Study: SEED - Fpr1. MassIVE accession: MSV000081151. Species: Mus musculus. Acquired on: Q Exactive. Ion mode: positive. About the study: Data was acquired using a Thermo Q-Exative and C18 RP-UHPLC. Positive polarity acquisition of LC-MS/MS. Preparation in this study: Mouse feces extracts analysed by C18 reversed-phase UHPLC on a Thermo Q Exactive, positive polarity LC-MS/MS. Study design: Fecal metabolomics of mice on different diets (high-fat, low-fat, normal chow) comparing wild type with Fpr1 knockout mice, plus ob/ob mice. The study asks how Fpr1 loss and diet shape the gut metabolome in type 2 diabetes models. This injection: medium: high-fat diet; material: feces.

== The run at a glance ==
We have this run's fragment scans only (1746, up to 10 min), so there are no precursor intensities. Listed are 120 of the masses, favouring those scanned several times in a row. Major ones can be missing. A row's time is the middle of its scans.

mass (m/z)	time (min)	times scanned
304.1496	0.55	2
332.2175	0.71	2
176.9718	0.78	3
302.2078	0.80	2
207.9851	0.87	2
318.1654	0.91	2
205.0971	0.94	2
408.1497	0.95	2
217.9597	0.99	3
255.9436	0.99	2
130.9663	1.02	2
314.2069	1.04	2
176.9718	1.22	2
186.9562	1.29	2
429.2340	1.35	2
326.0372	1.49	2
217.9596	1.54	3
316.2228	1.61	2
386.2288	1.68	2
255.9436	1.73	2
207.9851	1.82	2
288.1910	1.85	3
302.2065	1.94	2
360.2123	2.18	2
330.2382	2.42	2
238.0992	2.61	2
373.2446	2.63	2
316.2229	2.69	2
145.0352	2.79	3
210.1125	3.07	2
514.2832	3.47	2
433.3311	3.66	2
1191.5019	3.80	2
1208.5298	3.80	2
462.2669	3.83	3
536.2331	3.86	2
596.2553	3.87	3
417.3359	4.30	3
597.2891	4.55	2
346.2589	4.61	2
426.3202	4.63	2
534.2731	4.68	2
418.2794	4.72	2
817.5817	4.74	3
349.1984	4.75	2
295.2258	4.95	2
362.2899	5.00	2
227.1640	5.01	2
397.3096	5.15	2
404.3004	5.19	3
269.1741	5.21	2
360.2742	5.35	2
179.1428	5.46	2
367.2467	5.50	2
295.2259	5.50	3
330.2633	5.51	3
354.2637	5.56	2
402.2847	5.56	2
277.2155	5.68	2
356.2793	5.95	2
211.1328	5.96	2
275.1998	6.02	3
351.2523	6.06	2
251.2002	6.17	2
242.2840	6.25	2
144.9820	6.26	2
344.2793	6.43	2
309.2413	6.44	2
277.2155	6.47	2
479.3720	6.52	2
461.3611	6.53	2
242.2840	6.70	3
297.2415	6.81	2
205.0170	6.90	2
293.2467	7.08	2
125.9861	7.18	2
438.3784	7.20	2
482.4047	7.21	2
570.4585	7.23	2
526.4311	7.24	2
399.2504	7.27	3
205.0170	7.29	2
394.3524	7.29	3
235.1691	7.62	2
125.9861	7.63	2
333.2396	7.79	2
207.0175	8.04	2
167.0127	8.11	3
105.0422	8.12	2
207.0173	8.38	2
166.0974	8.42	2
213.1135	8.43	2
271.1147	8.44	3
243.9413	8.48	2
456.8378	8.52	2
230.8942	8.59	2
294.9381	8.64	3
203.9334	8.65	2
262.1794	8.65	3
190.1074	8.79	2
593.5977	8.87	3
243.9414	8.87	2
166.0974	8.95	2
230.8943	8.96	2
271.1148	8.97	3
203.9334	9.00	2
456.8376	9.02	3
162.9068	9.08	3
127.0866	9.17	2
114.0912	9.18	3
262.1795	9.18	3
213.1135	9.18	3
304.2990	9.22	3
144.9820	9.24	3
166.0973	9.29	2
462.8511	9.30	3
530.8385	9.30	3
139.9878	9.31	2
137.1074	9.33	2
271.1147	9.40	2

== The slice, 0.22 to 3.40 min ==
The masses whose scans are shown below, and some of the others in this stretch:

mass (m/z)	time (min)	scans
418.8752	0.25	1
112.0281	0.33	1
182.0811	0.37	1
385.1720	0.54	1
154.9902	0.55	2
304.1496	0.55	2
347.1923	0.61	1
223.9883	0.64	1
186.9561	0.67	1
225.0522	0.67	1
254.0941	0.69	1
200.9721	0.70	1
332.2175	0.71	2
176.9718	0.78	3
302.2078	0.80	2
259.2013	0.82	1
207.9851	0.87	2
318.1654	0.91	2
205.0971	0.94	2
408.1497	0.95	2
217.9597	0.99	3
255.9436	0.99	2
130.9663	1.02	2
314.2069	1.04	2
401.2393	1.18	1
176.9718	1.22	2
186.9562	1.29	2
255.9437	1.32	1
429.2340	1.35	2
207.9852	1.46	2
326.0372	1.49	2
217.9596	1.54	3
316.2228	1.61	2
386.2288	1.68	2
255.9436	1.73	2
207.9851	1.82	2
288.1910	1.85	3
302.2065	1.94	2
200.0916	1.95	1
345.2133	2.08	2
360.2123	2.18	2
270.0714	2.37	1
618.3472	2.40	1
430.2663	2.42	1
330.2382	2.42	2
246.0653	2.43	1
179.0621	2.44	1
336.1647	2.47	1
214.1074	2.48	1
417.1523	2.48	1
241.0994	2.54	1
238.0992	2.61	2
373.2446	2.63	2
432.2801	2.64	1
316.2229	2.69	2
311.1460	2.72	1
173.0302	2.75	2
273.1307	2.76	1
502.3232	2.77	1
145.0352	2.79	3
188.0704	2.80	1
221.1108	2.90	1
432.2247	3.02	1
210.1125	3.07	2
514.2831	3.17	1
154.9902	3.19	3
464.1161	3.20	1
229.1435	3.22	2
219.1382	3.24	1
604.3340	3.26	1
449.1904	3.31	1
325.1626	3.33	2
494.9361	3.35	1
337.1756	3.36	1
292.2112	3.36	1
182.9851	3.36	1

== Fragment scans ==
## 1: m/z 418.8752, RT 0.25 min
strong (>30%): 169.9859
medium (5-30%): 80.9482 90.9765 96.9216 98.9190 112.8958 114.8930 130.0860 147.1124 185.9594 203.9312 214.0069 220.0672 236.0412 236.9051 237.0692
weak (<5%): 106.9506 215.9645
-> Low-mass fragments fit 147.1124 C6H15N2O2+, 130.0860 C6H12NO2+.

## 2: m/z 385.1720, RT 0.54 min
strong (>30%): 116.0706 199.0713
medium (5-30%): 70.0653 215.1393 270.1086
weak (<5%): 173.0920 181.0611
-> Likely formula C16H24N4O7 ([M+H]+, ion C16H25N4O7+). Estimated probability 0.77.
Assigned peaks: 270.1086 C11H16N3O5+; 215.1393 C10H19N2O3+; 199.0713 C8H11N2O4+; 116.0706 C5H10NO2+; 70.0653 C4H8N+

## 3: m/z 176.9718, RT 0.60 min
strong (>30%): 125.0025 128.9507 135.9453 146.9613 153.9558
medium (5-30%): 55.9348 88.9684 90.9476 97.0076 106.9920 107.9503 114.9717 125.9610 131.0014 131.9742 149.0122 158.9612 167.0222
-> Likely inorganic or metal-containing ion. Estimated probability 0.80.

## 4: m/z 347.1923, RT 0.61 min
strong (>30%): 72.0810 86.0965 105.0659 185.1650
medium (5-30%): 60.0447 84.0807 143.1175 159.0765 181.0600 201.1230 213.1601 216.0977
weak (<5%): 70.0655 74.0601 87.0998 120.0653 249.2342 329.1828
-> Tentatively Ser-Gln-Ile, CCC(C)C(NC(=O)C(CCC(N)=O)NC(=O)C(N)CO)C(=O)O or a related isomer (C14H26N4O6, [M+H]+). Estimated probability 0.51.
Assigned peaks: 216.0977 C8H14N3O4+; 213.1601 C11H21N2O2+; 201.1230 C9H17N2O3+; 185.1650 C10H21N2O+; 181.0600 C8H9N2O3+; 159.0765 C6H11N2O3+; 143.1175 C7H15N2O+; 105.0659 C3H9N2O2+; 86.0965 C5H12N+; 84.0807 C5H10N+; 72.0810 C4H10N+; 70.0655 C4H8N+; 60.0447 C2H6NO+
Structure candidates for C14H26N4O6 [M+H]+, most likely first: 12% Ser-Gln-Ile, CCC(C)C(NC(=O)C(CCC(N)=O)NC(=O)C(N)CO)C(=O)O; 5% Gln-Ser-Ile, CCC(C)C(NC(=O)C(CO)NC(=O)C(N)CCC(N)=O)C(=O)O; 4% Ser-Gln-Leu, CC(C)CC(NC(=O)C(CCC(N)=O)NC(=O)C(N)CO)C(=O)O; 3% Gln-Ser-Leu, CC(C)CC(NC(=O)C(CO)NC(=O)C(N)CCC(N)=O)C(=O)O; 76% something else

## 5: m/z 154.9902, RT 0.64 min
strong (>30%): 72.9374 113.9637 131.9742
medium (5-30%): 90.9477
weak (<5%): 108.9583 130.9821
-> Likely inorganic or metal-containing ion. Estimated probability 0.80.

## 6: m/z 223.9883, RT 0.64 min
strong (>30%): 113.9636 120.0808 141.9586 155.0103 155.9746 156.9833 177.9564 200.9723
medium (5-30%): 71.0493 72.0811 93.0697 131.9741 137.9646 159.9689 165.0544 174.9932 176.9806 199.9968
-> Likely inorganic or metal-containing ion. Estimated probability 0.80.

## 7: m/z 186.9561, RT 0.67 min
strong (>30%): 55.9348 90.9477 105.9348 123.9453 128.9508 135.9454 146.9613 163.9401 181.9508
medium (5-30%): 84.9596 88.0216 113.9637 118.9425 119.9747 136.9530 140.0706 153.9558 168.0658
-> Likely inorganic or metal-containing ion. Estimated probability 0.80.

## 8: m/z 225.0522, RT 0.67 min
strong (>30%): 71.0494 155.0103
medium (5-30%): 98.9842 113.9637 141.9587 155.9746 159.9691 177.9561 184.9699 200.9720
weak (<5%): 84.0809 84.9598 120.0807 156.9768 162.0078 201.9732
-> Best ion formula, uncertain: C12H10NaO3+. Another ion of the same compound would help confirm this. Estimated probability 0.55.
Assigned peaks: 71.0494 C4H7O+

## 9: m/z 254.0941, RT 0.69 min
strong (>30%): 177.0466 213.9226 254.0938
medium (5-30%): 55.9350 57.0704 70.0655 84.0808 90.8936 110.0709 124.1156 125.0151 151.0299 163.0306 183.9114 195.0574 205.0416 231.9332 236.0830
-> Best ion formula, uncertain: C13H17ClNO2+. The call may need more than this one scan.

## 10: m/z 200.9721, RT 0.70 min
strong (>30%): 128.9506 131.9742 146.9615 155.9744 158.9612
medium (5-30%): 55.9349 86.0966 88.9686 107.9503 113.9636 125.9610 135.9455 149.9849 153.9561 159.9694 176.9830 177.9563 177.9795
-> Probably not a sample metabolite as such: iron adduct ion, FeC5H7NO4+. This scan alone may not settle the call. Estimated probability 0.95.

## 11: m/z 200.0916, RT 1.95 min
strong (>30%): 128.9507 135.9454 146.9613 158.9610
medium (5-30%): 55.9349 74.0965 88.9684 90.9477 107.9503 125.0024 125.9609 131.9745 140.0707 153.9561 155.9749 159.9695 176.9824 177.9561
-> Best ion formula, uncertain: C9H14NO4+. Another ion of the same compound would help confirm this. Much of the strong signal is not assigned to this ion.

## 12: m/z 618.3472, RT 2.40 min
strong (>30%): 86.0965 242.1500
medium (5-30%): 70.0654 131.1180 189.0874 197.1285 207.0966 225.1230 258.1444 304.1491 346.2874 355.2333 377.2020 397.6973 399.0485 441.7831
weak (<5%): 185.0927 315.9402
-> Low-mass fragments fit 131.1180 C6H15N2O+, 86.0965 C5H12N+, 70.0654 C4H8N+. Often a marker: 86.0965 (leucine or isoleucine immonium); isomers are possible.

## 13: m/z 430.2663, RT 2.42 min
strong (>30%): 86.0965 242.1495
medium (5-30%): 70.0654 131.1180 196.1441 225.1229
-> Likely formula C19H35N5O6 ([M+H]+, ion C19H36N5O6+). Estimated probability 0.95. Class: Carboxylic acids and derivatives.
Assigned peaks: 242.1495 C11H20N3O3+; 225.1229 C11H17N2O3+; 196.1441 C10H18N3O+; 131.1180 C6H15N2O+; 86.0965 C5H12N+; 70.0654 C4H8N+
Structure candidates for C19H35N5O6 [M+H]+, most likely first: 24% CC(C)CC(N)C(=O)NC(CCC(N)=O)C(=O)NC(C)C(=O)NC(C(=O)O)C(C)C; 15% CCC(C)C(N)C(=O)NC(CCC(N)=O)C(=O)NC(C)C(=O)NC(C(=O)O)C(C)C (in silico); 61% something else

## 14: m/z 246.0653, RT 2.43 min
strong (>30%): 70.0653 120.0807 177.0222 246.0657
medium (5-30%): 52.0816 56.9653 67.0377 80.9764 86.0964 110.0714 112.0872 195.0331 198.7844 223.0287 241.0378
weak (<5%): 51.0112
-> Best structure, with high confidence: Norketamine, NC1(c2ccccc2Cl)CCCCC1=O (C12H14ClNO, [M+Na]+). Estimated probability 0.92. Class: Benzene and substituted derivatives. Another ion of the same compound would help confirm this.
Assigned peaks: 246.0657 precursor; 120.0807 C8H10N+; 86.0964 C5H12N+; 70.0653 C4H8N+

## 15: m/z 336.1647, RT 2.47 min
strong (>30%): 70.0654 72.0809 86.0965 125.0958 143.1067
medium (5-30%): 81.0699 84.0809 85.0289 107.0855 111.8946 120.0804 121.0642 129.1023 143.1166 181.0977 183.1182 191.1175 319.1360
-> The ion is C14H26NO8+. Estimated probability 1.00.
Assigned peaks: 143.1067 C8H15O2+; 125.0958 C8H13O+; 121.0642 C8H9O+; 107.0855 C8H11+; 85.0289 C4H5O2+; 81.0699 C6H9+

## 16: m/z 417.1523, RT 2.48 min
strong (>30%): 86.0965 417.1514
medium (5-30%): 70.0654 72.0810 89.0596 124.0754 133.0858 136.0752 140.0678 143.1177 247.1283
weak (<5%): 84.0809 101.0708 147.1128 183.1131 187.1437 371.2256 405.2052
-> Low-mass fragments fit 143.1177 C7H15N2O+, 133.0858 C6H13O3+, 124.0754 C7H10NO+, 89.0596 C4H9O2+, 86.0965 C5H12N+, 84.0809 C5H10N+, 72.0810 C4H10N+, 70.0654 C4H8N+. Often a marker: 89.0596 (polyethylene glycol unit), 86.0965 (leucine or isoleucine immonium); isomers are possible.

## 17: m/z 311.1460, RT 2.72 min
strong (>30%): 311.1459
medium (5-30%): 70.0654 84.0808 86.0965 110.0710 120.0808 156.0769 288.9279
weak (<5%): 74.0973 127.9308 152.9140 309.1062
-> The ion at 156.0769 would be the monomer if this is a proton-bound dimer. Candidate ion formulas, none certain: C12H19N6O4+ 0.35. Low-mass fragments fit 156.0769 C6H10N3O2+, 120.0808 C8H10N+, 110.0710 C5H8N3+, 86.0965 C5H12N+, 84.0808 C5H10N+, 70.0654 C4H8N+. Often a marker: 120.0808 (phenylalanine immonium), 110.0710 (histidine immonium), 86.0965 (leucine or isoleucine immonium); isomers are possible.

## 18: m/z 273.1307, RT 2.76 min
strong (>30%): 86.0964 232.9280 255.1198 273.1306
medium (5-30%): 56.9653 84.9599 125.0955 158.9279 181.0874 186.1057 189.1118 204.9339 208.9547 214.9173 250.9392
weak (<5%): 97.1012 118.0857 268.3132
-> Neutral losses: H2O to 255.1198. Low-mass fragments fit 118.0857 C5H12NO2+, 97.1012 C7H13+, 86.0964 C5H12N+. Often a marker: 86.0964 (leucine or isoleucine immonium); isomers are possible.

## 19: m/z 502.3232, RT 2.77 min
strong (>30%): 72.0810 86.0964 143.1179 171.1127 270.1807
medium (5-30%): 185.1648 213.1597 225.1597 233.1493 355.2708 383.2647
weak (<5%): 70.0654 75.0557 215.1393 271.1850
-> Likely formula C23H43N5O7 ([M+H]+, ion C23H44N5O7+). Estimated probability 0.99. Class: Carboxylic acids and derivatives.
Assigned peaks: 383.2647 C19H35N4O4+; 355.2708 C18H35N4O3+; 270.1807 C13H24N3O3+; 233.1493 C10H21N2O4+; 225.1597 C12H21N2O2+; 215.1393 C10H19N2O3+; 213.1597 C11H21N2O2+; 185.1648 C10H21N2O+; 171.1127 C8H15N2O2+; 143.1179 C7H15N2O+; 86.0964 C5H12N+; 75.0557 C2H7N2O+; 72.0810 C4H10N+; 70.0654 C4H8N+

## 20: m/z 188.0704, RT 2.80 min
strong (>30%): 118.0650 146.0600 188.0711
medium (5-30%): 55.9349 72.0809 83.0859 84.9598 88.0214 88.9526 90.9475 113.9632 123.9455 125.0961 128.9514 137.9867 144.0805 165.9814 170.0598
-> The ion is C11H10NO2+. Estimated probability 1.00.
Assigned peaks: 188.0711 precursor; 170.0598 C11H8NO+; 146.0600 C9H8NO+; 144.0805 C10H10N+; 118.0650 C8H8N+

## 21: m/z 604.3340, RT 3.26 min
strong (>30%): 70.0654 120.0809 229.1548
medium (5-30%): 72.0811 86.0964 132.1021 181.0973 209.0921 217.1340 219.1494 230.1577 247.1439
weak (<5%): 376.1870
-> Likely formula C30H45N5O8 ([M+H]+, ion C30H46N5O8+). Estimated probability 0.90. Class: Polypeptides.
Assigned peaks: 247.1439 C14H19N2O2+; 229.1548 C11H21N2O3+; 219.1494 C13H19N2O+; 217.1340 C13H17N2O+; 209.0921 C10H13N2O3+; 181.0973 C9H13N2O2+; 132.1021 C6H14NO2+; 120.0809 C8H10N+; 86.0964 C5H12N+; 72.0811 C4H10N+; 70.0654 C4H8N+

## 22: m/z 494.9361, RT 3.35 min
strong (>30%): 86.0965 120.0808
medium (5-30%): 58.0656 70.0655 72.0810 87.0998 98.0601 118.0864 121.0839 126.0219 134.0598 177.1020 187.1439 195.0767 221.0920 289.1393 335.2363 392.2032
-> Low-mass fragments fit 120.0808 C8H10N+, 118.0864 C5H12NO2+, 98.0601 C5H8NO+, 86.0965 C5H12N+, 72.0810 C4H10N+, 70.0655 C4H8N+, 58.0656 C3H8N+. Often a marker: 120.0808 (phenylalanine immonium), 86.0965 (leucine or isoleucine immonium); isomers are possible.

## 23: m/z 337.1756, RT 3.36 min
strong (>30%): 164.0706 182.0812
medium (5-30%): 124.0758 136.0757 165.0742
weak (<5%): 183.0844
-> Likely formula C17H24N2O5 ([M+H]+, ion C17H25N2O5+). This scan alone may not settle the call. Estimated probability 0.71.
Assigned peaks: 182.0812 C9H12NO3+; 164.0706 C9H10NO2+; 136.0757 C8H10NO+; 124.0758 C7H10NO+

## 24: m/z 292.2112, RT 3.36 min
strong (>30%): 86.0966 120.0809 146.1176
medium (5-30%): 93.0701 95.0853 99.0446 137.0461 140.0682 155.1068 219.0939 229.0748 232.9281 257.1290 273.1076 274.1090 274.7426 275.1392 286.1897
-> The ion is C14H30NO5+. This scan alone may not settle the call. Estimated probability 0.95.
Assigned peaks: 155.1068 C9H15O2+; 99.0446 C5H7O2+; 95.0853 C7H11+; 93.0701 C7H9+

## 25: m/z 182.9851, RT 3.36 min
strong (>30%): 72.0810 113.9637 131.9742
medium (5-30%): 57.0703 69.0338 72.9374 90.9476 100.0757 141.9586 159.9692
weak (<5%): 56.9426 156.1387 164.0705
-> Probably not a sample metabolite as such: iron adduct ion, FeC5H7N2O2+. Estimated probability 0.82.

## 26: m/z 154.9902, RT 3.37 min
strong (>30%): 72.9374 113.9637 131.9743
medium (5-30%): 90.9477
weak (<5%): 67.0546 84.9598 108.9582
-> Likely inorganic or metal-containing ion. Estimated probability 0.80.

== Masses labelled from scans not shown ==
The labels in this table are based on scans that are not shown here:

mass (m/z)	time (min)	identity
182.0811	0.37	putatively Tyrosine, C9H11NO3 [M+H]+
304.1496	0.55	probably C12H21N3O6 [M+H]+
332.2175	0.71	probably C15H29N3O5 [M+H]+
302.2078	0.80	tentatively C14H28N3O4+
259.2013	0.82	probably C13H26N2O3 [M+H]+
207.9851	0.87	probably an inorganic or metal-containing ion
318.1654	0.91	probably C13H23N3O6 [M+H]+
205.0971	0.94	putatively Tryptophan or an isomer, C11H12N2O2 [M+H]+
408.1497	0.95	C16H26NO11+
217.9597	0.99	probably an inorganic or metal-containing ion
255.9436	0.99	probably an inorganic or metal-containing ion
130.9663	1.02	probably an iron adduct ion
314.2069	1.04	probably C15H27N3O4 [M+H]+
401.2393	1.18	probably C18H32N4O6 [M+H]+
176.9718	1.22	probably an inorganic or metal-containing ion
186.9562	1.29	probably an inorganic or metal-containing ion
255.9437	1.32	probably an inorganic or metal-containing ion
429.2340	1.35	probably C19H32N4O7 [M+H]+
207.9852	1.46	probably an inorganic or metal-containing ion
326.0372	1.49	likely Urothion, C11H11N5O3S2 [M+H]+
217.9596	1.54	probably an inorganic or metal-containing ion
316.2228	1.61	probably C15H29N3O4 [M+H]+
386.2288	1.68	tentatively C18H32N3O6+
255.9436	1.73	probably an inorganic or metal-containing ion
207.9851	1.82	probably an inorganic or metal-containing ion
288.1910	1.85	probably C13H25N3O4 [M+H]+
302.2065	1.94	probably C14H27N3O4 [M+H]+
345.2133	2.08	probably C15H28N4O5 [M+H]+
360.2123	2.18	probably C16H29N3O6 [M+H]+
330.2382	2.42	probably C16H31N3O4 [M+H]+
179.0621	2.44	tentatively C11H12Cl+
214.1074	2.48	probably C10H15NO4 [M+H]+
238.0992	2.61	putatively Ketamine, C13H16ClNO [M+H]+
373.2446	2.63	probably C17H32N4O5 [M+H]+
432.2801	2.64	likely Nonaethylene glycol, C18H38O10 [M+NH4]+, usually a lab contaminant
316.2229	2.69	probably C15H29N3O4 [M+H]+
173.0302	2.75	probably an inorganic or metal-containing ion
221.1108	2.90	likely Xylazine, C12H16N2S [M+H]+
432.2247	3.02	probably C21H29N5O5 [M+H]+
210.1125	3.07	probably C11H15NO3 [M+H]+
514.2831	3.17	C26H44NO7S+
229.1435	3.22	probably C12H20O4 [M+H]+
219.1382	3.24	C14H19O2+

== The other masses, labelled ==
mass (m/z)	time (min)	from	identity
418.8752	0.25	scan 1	unassigned
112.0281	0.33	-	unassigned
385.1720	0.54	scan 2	probably C16H24N4O7 [M+H]+
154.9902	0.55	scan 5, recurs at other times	probably an inorganic or metal-containing ion (perhaps background, or a peak's tail)
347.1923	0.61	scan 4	tentatively Ser-Gln-Ile or an isomer, C14H26N4O6 [M+H]+
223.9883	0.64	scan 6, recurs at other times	probably an inorganic or metal-containing ion (perhaps background, or a peak's tail)
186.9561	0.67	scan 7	probably an inorganic or metal-containing ion
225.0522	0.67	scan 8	tentatively C12H10NaO3+
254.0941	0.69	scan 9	tentatively C13H17ClNO2+
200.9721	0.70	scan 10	probably an iron adduct ion
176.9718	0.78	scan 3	probably an inorganic or metal-containing ion
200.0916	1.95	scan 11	tentatively C9H14NO4+ (the spectrum may be mixed)
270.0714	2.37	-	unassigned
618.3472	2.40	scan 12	unassigned
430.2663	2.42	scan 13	probably C19H35N5O6 [M+H]+
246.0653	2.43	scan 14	likely Norketamine, C12H14ClNO [M+Na]+
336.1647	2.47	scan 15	C14H26NO8+
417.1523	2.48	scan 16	unassigned
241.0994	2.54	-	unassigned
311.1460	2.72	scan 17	unassigned
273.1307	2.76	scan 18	unassigned
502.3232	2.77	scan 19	probably C23H43N5O7 [M+H]+
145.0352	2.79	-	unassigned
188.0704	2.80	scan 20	C11H10NO2+
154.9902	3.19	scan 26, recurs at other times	probably an inorganic or metal-containing ion (perhaps background, or a peak's tail)
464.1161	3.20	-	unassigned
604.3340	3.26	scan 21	probably C30H45N5O8 [M+H]+
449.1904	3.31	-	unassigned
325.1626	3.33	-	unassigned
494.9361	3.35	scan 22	unassigned
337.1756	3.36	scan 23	probably C17H24N2O5 [M+H]+
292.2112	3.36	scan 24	probably C14H30NO5+
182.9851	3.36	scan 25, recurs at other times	probably an iron adduct ion (perhaps background, or a peak's tail)